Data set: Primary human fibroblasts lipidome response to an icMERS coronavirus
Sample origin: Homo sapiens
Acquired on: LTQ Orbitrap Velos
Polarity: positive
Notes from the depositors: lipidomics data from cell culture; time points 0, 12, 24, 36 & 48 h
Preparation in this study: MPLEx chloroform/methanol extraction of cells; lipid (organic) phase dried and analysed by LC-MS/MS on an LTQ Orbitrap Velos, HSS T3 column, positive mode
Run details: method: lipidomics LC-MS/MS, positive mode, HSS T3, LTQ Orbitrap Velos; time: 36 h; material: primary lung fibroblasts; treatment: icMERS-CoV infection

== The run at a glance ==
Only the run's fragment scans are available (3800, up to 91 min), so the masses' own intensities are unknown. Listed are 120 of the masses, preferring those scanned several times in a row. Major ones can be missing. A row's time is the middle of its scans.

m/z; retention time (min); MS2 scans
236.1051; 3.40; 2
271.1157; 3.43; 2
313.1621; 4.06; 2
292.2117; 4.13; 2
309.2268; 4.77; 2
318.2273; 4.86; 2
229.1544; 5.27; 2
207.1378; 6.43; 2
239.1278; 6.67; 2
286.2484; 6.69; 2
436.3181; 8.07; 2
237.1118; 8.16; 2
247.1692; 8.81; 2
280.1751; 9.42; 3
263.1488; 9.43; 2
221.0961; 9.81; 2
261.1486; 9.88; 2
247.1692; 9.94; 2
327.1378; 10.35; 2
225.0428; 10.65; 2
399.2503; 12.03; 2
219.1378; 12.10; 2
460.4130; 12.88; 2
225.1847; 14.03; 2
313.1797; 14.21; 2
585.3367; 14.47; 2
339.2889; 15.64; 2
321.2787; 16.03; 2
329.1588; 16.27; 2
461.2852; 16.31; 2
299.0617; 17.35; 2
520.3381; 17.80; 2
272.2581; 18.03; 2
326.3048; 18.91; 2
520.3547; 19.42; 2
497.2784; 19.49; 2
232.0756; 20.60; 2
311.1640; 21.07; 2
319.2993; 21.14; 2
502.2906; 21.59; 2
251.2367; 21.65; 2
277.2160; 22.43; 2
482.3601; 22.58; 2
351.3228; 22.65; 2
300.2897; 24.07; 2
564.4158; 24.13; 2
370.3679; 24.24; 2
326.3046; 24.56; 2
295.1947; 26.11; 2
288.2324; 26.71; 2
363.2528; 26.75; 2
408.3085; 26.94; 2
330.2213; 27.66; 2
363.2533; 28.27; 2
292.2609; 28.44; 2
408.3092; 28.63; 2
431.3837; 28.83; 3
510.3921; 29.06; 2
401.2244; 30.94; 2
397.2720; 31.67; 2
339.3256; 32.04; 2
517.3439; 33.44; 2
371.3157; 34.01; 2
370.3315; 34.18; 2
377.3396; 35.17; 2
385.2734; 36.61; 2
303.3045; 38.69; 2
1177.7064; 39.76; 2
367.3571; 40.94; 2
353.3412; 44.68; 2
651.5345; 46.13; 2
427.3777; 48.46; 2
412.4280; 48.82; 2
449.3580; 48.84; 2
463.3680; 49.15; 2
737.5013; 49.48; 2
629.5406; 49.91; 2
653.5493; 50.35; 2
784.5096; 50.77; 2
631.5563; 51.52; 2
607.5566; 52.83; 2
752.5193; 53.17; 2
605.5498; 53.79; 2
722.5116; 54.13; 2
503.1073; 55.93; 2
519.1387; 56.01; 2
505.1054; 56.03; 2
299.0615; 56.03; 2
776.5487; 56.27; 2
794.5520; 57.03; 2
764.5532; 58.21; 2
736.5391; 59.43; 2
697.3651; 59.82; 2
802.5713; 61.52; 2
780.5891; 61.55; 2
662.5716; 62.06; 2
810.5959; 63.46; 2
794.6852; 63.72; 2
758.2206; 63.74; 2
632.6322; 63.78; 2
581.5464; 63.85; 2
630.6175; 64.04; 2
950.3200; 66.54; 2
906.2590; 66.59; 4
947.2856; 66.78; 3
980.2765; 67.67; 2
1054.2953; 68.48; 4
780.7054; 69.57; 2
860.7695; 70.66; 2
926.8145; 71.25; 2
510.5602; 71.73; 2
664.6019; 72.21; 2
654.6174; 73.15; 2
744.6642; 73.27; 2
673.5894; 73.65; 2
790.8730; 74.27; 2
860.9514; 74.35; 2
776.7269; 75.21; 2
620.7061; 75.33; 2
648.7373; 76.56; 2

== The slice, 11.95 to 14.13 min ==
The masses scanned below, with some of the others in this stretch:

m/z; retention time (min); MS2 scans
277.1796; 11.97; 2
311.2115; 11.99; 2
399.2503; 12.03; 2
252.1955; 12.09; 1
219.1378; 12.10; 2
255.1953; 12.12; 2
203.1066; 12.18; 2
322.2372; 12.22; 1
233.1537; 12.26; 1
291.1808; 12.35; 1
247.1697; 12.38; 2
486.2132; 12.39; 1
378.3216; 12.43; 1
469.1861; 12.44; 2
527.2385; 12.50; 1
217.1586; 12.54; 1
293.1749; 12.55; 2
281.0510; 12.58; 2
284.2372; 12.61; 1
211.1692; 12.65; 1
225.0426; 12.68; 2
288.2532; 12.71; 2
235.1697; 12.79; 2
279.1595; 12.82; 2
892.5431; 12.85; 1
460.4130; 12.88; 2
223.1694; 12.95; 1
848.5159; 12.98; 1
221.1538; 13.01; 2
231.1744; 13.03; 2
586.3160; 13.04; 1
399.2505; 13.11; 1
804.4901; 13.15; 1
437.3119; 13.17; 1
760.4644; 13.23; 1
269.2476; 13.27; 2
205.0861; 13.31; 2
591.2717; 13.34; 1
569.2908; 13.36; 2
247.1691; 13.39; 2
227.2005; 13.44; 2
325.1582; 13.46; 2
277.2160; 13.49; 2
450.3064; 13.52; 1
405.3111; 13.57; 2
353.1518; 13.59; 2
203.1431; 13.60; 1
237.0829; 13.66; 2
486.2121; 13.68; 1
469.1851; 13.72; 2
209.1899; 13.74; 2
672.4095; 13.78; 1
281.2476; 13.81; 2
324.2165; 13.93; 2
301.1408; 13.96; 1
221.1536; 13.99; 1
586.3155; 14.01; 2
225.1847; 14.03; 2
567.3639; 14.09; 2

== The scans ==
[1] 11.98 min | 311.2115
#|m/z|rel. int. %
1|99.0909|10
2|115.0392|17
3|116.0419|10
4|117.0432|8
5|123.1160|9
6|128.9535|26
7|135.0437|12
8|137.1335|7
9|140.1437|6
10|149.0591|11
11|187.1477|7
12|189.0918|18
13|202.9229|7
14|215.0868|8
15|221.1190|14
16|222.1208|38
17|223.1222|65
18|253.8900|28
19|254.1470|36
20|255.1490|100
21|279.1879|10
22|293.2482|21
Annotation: Ion formula probably C20H27N2O+.

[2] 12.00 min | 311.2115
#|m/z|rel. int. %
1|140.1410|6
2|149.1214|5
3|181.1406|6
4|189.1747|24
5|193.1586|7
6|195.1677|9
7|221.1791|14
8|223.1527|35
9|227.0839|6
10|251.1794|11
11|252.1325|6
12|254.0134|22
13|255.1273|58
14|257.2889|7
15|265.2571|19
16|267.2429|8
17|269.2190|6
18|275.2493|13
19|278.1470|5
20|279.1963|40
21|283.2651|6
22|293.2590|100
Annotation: Ion formula probably C20H27N2O+. A better scan would help confirm this. Much of the strong signal is not assigned to this ion.

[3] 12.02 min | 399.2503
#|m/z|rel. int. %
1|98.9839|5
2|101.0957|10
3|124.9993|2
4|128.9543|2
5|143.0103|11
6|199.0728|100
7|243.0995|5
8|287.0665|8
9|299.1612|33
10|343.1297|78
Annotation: [M+H]+ of C18H39O7P, probably Tri(butoxyethyl)phosphate, CCCCOCCOP(=O)(OCCOCCCC)OCCOCCCC. Estimated probability 0.87. Class: Organic phosphoric acids and derivatives.
Fragment ions: 98.9839 = H4O4P+; 101.0957 = C6H13O+ from *CCOCCCC; 143.0103 = C2H8O5P+; 199.0728 = C6H16O5P+; 243.0995 = C8H20O6P+; 299.1612 = C12H28O6P+ from *OP(=O)(OCCOCCCC)OCCOCCCC
Ranked candidates for C18H39O7P [M+H]+: Tri(butoxyethyl)phosphate, CCCCOCCOP(=O)(OCCOCCCC)OCCOCCCC (87%); not listed (13%)

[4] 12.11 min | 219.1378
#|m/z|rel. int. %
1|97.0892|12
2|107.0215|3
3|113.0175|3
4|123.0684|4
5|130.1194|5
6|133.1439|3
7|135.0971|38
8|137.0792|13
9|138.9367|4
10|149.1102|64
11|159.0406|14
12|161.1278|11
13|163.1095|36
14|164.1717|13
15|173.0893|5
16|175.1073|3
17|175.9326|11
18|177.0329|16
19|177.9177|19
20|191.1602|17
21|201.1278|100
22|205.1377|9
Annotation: C14H19O2+; most likely C14H18O2 as [M+H]+. No structure assigned. Much of the strong signal is not assigned to this ion.

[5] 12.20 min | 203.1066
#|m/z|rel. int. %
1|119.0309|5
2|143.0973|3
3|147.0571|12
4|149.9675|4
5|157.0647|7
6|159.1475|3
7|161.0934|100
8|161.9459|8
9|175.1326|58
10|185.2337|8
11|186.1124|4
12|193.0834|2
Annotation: Ion formula probably C13H15O2+. A better scan would help confirm this. Much of the strong signal is not assigned to this ion.

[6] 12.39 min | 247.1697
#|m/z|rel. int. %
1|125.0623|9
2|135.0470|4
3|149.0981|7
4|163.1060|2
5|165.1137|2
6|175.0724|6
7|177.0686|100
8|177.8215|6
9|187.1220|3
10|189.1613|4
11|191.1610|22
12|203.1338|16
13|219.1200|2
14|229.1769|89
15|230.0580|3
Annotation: The ion is C16H23O2+. A better scan would help confirm this. Much of the strong signal is not assigned to this ion.

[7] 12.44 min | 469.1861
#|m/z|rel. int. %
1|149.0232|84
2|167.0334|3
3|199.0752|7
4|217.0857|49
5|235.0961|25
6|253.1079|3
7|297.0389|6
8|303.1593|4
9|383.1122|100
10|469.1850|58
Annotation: Ion formula probably C26H29O8+. Estimated probability 0.66.
Fragment ions: 149.0232 = C8H5O3+; 199.0752 = C13H11O2+; 217.0857 = C13H13O3+; 235.0961 = C13H15O4+; 297.0389 = C16H9O6+; 303.1593 = C18H23O4+; 383.1122 = C21H19O7+; 469.1850 = C26H29O8+ (precursor)

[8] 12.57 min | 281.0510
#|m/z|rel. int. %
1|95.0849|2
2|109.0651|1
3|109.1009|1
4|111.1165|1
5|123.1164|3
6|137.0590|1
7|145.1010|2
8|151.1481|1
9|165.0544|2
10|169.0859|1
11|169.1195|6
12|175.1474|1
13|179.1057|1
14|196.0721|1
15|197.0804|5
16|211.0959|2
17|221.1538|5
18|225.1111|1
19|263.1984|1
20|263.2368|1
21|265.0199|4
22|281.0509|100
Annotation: No annotation.

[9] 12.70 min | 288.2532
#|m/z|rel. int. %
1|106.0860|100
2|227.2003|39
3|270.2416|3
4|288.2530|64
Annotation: [M+H]+ of C16H33NO3; a weak lead is Lauryl diethanolamide, CCCCCCCCCCCC(=O)N(CCO)CCO or something close to it. Estimated probability 0.67. Class: Fatty Acyls.
Fragment ions: 106.0860 = C4H12NO2+; 227.2003 = C14H27O2+; 288.2530 = C16H34NO3+ (precursor)

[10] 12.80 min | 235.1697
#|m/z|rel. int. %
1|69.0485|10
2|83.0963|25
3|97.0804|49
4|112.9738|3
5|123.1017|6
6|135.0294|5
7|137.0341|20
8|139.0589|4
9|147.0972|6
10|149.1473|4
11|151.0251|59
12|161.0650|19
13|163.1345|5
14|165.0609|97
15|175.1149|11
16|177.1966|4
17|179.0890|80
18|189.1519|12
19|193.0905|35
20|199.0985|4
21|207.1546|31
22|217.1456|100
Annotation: Ion formula probably C15H23O2+. A better scan would help confirm this. Much of the strong signal is not assigned to this ion.

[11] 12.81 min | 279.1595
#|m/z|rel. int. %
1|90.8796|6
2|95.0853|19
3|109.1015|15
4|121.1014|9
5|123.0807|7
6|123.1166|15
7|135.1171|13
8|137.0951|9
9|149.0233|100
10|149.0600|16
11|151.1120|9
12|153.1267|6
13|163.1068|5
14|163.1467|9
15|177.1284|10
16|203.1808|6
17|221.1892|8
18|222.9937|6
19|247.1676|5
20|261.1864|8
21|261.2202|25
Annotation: C16H23O4+; most likely C16H22O4 as [M+H]+. No structure assigned. Estimated probability 0.86. Class: Benzene and substituted derivatives.
Fragment ions: 95.0853 = C7H11+; 109.1015 = C8H13+; 121.1014 = C9H13+; 123.0807 = C8H11O+; 123.1166 = C9H15+; 135.1171 = C10H15+; 137.0951 = C9H13O+; 149.0233 = C8H5O3+; 149.0600 = C9H9O2+; 151.1120 = C10H15O+; 153.1267 = C10H17O+
Ranked candidates for C16H22O4 [M+H]+: Dibutyl phthalate, CCCCOC(=O)c1ccccc1C(=O)OCCCC (13%); not listed (87%)

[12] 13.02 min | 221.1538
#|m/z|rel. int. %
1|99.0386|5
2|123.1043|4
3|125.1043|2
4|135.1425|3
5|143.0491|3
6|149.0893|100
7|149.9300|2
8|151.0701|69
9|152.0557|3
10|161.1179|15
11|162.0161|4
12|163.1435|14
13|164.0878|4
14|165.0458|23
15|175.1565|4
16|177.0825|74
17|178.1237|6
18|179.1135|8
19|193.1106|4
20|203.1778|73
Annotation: The ion is C14H21O2+. A better scan would help confirm this. Much of the strong signal is not assigned to this ion.

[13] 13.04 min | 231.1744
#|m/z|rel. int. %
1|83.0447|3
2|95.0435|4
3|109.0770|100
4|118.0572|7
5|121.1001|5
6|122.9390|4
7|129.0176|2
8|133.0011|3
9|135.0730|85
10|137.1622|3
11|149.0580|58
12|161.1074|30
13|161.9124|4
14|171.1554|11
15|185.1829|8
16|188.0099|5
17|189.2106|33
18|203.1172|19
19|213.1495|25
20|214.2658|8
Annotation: The ion is C16H23O+. A better scan would help confirm this. Much of the strong signal is not assigned to this ion.

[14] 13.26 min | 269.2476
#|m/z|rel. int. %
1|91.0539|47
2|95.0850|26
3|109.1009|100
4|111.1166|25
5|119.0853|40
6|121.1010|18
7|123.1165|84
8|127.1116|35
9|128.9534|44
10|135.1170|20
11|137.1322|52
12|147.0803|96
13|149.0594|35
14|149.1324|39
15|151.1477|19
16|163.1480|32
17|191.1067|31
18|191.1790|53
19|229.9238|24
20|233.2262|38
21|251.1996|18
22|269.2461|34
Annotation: C17H33O2+; most likely C17H32O2 as [M+H]+. No structure assigned. Estimated probability 0.84.
Fragment ions: 91.0539 = C7H7+; 95.0850 = C7H11+; 109.1009 = C8H13+; 111.1166 = C8H15+; 119.0853 = C9H11+; 121.1010 = C9H13+; 123.1165 = C9H15+; 127.1116 = C8H15O+; 135.1170 = C10H15+; 137.1322 = C10H17+; 151.1477 = C11H19+; 191.1790 = C14H23+; 233.2262 = C17H29+; 269.2461 = C17H33O2+ (precursor)

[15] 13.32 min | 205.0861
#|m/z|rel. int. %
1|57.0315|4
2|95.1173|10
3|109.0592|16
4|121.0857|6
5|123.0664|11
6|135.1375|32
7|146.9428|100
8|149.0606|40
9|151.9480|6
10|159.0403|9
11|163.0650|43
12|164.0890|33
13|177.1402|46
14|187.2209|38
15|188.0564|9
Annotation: Ion formula probably C12H13O3+. A better scan would help confirm this. Much of the strong signal is not assigned to this ion.

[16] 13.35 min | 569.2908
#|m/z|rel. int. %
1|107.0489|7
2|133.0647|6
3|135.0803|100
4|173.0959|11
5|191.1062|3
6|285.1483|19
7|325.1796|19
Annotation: [M+H]+ of C36H40O6; a weak lead is CC(C)(c1ccc(O)cc1)c1ccc(OCC(O)COc2ccc(C(C)(C)c3ccc(OCC4CO4)cc3)cc2)cc1 or something close to it. Estimated probability 0.51. Class: Benzene and substituted derivatives.
Fragment ions: 107.0489 = C7H7O+; 133.0647 = C9H9O+; 135.0803 = C9H11O+; 173.0959 = C12H13O+; 285.1483 = C18H21O3+; 325.1796 = C21H25O3+

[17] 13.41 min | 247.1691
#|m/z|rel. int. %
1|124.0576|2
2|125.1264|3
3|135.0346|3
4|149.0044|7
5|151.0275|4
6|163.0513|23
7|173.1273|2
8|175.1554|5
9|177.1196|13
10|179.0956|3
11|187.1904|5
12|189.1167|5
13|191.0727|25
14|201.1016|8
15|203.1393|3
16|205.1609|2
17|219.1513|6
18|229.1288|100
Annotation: The ion is C16H23O2+. A better scan would help confirm this. Much of the strong signal is not assigned to this ion.

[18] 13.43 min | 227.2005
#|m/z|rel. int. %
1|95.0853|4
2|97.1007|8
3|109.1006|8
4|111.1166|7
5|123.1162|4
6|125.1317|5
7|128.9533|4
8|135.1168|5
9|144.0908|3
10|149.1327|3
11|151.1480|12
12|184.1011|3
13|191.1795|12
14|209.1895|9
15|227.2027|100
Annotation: Mass differences fit H2O to 209.1895, 2 H2O to 191.1795. Candidate ion formulas, none certain: C14H27O2+ 0.96. Under C14H27O2+: fragments: 209.1895 C14H25O+, 191.1795 C14H23+, 151.1480 C11H19+, 149.1327 C11H17+, 125.1317 C9H17+, 123.1162 C9H15+, 111.1166 C8H15+, 109.1006 C8H13+, 97.1007 C7H13+, 95.0853 C7H11+.

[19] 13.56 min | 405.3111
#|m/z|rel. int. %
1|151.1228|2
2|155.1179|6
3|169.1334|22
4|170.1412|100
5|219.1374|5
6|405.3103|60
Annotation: Candidate ion formulas, none certain: C24H41N2O3+ 0.82. The first would be C24H40N2O3 as [M+H]+. Under C24H41N2O3+: peaks explained: 219.1374 C14H19O2+, 169.1334 C9H17N2O+, 155.1179 C8H15N2O+.

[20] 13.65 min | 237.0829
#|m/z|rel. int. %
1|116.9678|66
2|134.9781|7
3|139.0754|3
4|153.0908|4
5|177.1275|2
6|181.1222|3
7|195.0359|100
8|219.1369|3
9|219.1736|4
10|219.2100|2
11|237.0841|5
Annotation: Reads as inorganic or metal-containing ion. Estimated probability 0.93.

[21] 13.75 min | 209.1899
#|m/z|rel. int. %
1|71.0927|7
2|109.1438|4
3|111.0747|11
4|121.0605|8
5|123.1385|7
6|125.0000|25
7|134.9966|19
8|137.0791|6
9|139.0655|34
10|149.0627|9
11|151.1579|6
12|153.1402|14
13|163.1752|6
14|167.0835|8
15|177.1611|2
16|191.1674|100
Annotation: The ion is C14H25O+. A better scan would help confirm this. Much of the strong signal is not assigned to this ion.

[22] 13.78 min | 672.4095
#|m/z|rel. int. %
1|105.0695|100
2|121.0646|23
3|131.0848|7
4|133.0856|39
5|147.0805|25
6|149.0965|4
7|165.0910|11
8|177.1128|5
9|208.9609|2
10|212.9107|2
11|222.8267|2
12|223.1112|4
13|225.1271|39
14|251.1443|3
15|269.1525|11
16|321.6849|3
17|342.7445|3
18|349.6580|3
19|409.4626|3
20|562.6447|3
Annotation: C38H58NO9+; most likely C38H54O9 as [M+NH4]+. No structure assigned. Estimated probability 0.74.
Fragment ions: 105.0695 = C8H9+; 121.0646 = C8H9O+; 131.0848 = C10H11+; 147.0805 = C10H11O+; 149.0965 = C10H13O+; 165.0910 = C10H13O2+; 225.1271 = C16H17O+; 269.1525 = C18H21O2+
Ranked candidates for C38H54O9 [M+NH4]+: CC(OCCOCCOCCOCCOCCOCCOCCOCCOc1ccc(C(C)c2ccccc2)cc1)c1ccccc1 (in silico) (15%); not listed (85%)

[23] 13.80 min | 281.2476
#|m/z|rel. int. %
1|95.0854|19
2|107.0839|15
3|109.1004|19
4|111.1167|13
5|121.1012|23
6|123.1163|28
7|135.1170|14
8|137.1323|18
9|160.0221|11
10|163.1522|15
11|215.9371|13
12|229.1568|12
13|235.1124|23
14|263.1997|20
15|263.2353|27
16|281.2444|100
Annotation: The ion is C18H33O2+.

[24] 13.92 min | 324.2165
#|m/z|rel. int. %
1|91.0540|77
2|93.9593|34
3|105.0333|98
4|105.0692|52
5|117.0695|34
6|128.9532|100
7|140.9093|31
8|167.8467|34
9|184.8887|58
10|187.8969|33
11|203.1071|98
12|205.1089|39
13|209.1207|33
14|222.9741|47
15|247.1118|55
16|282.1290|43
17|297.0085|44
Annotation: Ion formula probably C18H30NO4+.

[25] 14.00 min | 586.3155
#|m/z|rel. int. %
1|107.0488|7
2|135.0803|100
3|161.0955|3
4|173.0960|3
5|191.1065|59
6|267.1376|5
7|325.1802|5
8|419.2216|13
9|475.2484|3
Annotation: [M+NH4]+ of C36H40O6; best candidate, uncertain: CC(C)(c1ccc(O)cc1)c1ccc(OCC(O)COc2ccc(C(C)(C)c3ccc(OCC4CO4)cc3)cc2)cc1. Estimated probability 0.57. Class: Benzene and substituted derivatives.
Fragment ions: 107.0488 = C7H7O+; 135.0803 = C9H11O+; 191.1065 = C12H15O2+; 267.1376 = C18H19O2+; 325.1802 = C21H25O3+; 419.2216 = C27H31O4+
Ranked candidates for C36H40O6 [M+NH4]+: CC(C)(c1ccc(O)cc1)c1ccc(OCC(O)COc2ccc(C(C)(C)c3ccc(OCC4CO4)cc3)cc2)cc1 (57%); CC1(C)c2ccc(cc2)OCC(O)COc2ccc(cc2)C(C)(C)c2ccc(cc2)OCC(O)COc2ccc1cc2 (12%); not listed (31%)

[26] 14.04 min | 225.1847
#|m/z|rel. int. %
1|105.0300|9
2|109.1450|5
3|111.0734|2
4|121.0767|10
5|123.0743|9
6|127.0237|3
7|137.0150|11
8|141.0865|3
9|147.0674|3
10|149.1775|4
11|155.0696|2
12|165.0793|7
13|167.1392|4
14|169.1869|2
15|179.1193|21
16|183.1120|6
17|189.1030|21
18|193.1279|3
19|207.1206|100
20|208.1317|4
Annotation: The ion is C14H25O2+. A better scan would help confirm this. Much of the strong signal is not assigned to this ion.

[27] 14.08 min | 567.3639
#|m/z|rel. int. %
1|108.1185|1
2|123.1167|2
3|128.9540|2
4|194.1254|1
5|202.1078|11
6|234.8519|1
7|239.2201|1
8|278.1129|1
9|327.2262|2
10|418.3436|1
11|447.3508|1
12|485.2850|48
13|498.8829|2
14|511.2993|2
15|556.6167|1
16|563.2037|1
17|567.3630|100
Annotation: C30H51N2O8+; most likely C30H50N2O8 as [M+H]+. No structure assigned. Estimated probability 0.71.
Fragment ions: 123.1167 = C9H15+; 202.1078 = C9H16NO4+; 485.2850 = C24H41N2O8+; 567.3630 = C30H51N2O8+ (precursor)

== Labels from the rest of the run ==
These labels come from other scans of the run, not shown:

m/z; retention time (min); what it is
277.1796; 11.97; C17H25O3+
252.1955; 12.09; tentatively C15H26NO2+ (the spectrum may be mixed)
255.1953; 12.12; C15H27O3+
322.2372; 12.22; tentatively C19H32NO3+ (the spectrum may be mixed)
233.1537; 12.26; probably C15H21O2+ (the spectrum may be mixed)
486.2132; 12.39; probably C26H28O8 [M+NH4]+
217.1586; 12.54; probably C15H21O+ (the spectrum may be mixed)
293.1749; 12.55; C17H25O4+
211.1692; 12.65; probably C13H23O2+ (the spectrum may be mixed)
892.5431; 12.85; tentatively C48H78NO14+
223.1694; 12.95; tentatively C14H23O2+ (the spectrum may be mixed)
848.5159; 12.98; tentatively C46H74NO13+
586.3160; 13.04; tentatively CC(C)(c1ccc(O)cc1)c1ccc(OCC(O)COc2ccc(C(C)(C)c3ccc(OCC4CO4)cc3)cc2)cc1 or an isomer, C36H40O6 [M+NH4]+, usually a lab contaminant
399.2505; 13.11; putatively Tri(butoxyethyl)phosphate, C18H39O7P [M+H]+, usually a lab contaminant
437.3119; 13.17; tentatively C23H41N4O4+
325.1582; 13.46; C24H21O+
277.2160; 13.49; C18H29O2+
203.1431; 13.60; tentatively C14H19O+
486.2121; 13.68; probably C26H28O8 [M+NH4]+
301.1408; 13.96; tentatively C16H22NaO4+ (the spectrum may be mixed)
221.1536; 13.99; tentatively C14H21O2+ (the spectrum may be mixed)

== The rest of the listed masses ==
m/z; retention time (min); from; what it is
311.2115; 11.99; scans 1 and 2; tentatively C20H27N2O+
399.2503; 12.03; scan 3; likely Tri(butoxyethyl)phosphate, C18H39O7P [M+H]+, usually a lab contaminant
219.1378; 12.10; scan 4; probably C14H18O2 [M+H]+ (the spectrum may be mixed)
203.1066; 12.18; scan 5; tentatively C13H15O2+ (the spectrum may be mixed)
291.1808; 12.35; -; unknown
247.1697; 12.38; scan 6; probably C16H23O2+ (the spectrum may be mixed)
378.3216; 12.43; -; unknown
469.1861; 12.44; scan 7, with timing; probably [M+H]+ of the molecule that gives 486.2132 (C26H28O8)
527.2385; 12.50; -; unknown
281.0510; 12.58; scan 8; unknown
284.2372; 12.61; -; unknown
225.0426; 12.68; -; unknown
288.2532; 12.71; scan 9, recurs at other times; tentatively Lauryl diethanolamide or an isomer, C16H33NO3 [M+H]+, usually a lab contaminant (perhaps background, or a peak's tail)
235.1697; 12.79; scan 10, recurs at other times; tentatively C15H23O2+ (the spectrum may be mixed) (perhaps background, or a peak's tail)
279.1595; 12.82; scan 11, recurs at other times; probably C16H22O4 [M+H]+ (perhaps background, or a peak's tail)
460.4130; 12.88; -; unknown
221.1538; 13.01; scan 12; probably C14H21O2+ (the spectrum may be mixed)
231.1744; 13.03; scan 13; probably C16H23O+ (the spectrum may be mixed)
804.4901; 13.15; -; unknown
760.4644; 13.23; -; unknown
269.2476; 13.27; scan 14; probably C17H32O2 [M+H]+
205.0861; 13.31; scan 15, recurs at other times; tentatively C12H13O3+ (the spectrum may be mixed) (perhaps background, or a peak's tail)
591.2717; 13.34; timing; probably [M+Na]+ of the molecule that gives 569.2908 (C36H40O6), usually a lab contaminant
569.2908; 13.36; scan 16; tentatively CC(C)(c1ccc(O)cc1)c1ccc(OCC(O)COc2ccc(C(C)(C)c3ccc(OCC4CO4)cc3)cc2)cc1 or an isomer, C36H40O6 [M+H]+, usually a lab contaminant
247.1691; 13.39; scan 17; probably C16H23O2+ (the spectrum may be mixed)
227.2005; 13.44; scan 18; unknown
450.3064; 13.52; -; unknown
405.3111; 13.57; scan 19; unknown
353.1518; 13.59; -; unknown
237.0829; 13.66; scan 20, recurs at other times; probably an inorganic or metal-containing ion (perhaps background, or a peak's tail)
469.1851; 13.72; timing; probably [M+H]+ of the molecule that gives 486.2121 (C26H28O8)
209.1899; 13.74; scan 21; probably C14H25O+ (the spectrum may be mixed)
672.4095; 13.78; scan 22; probably C38H54O9 [M+NH4]+
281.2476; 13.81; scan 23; probably C18H33O2+
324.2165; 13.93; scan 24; tentatively C18H30NO4+
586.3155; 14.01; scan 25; tentatively CC(C)(c1ccc(O)cc1)c1ccc(OCC(O)COc2ccc(C(C)(C)c3ccc(OCC4CO4)cc3)cc2)cc1, C36H40O6 [M+NH4]+, usually a lab contaminant
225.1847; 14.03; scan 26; probably C14H25O2+ (the spectrum may be mixed)
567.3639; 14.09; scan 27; probably C30H50N2O8 [M+H]+

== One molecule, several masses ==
- At 12.39 min, 2 masses probably come from one molecule, C26H28O8: 486.2132 [M+NH4]+ and 469.1861 [M+H]+.
- At 13.36 min, 2 masses probably come from one molecule, tentatively CC(C)(c1ccc(O)cc1)c1ccc(OCC(O)COc2ccc(C(C)(C)c3ccc(OCC4CO4)cc3)cc2)cc1 or an isomer (C36H40O6), usually a lab contaminant: 569.2908 [M+H]+ and 591.2717 [M+Na]+.
- At 13.68 min, 2 masses probably come from one molecule, C26H28O8: 486.2121 [M+NH4]+ and 469.1851 [M+H]+.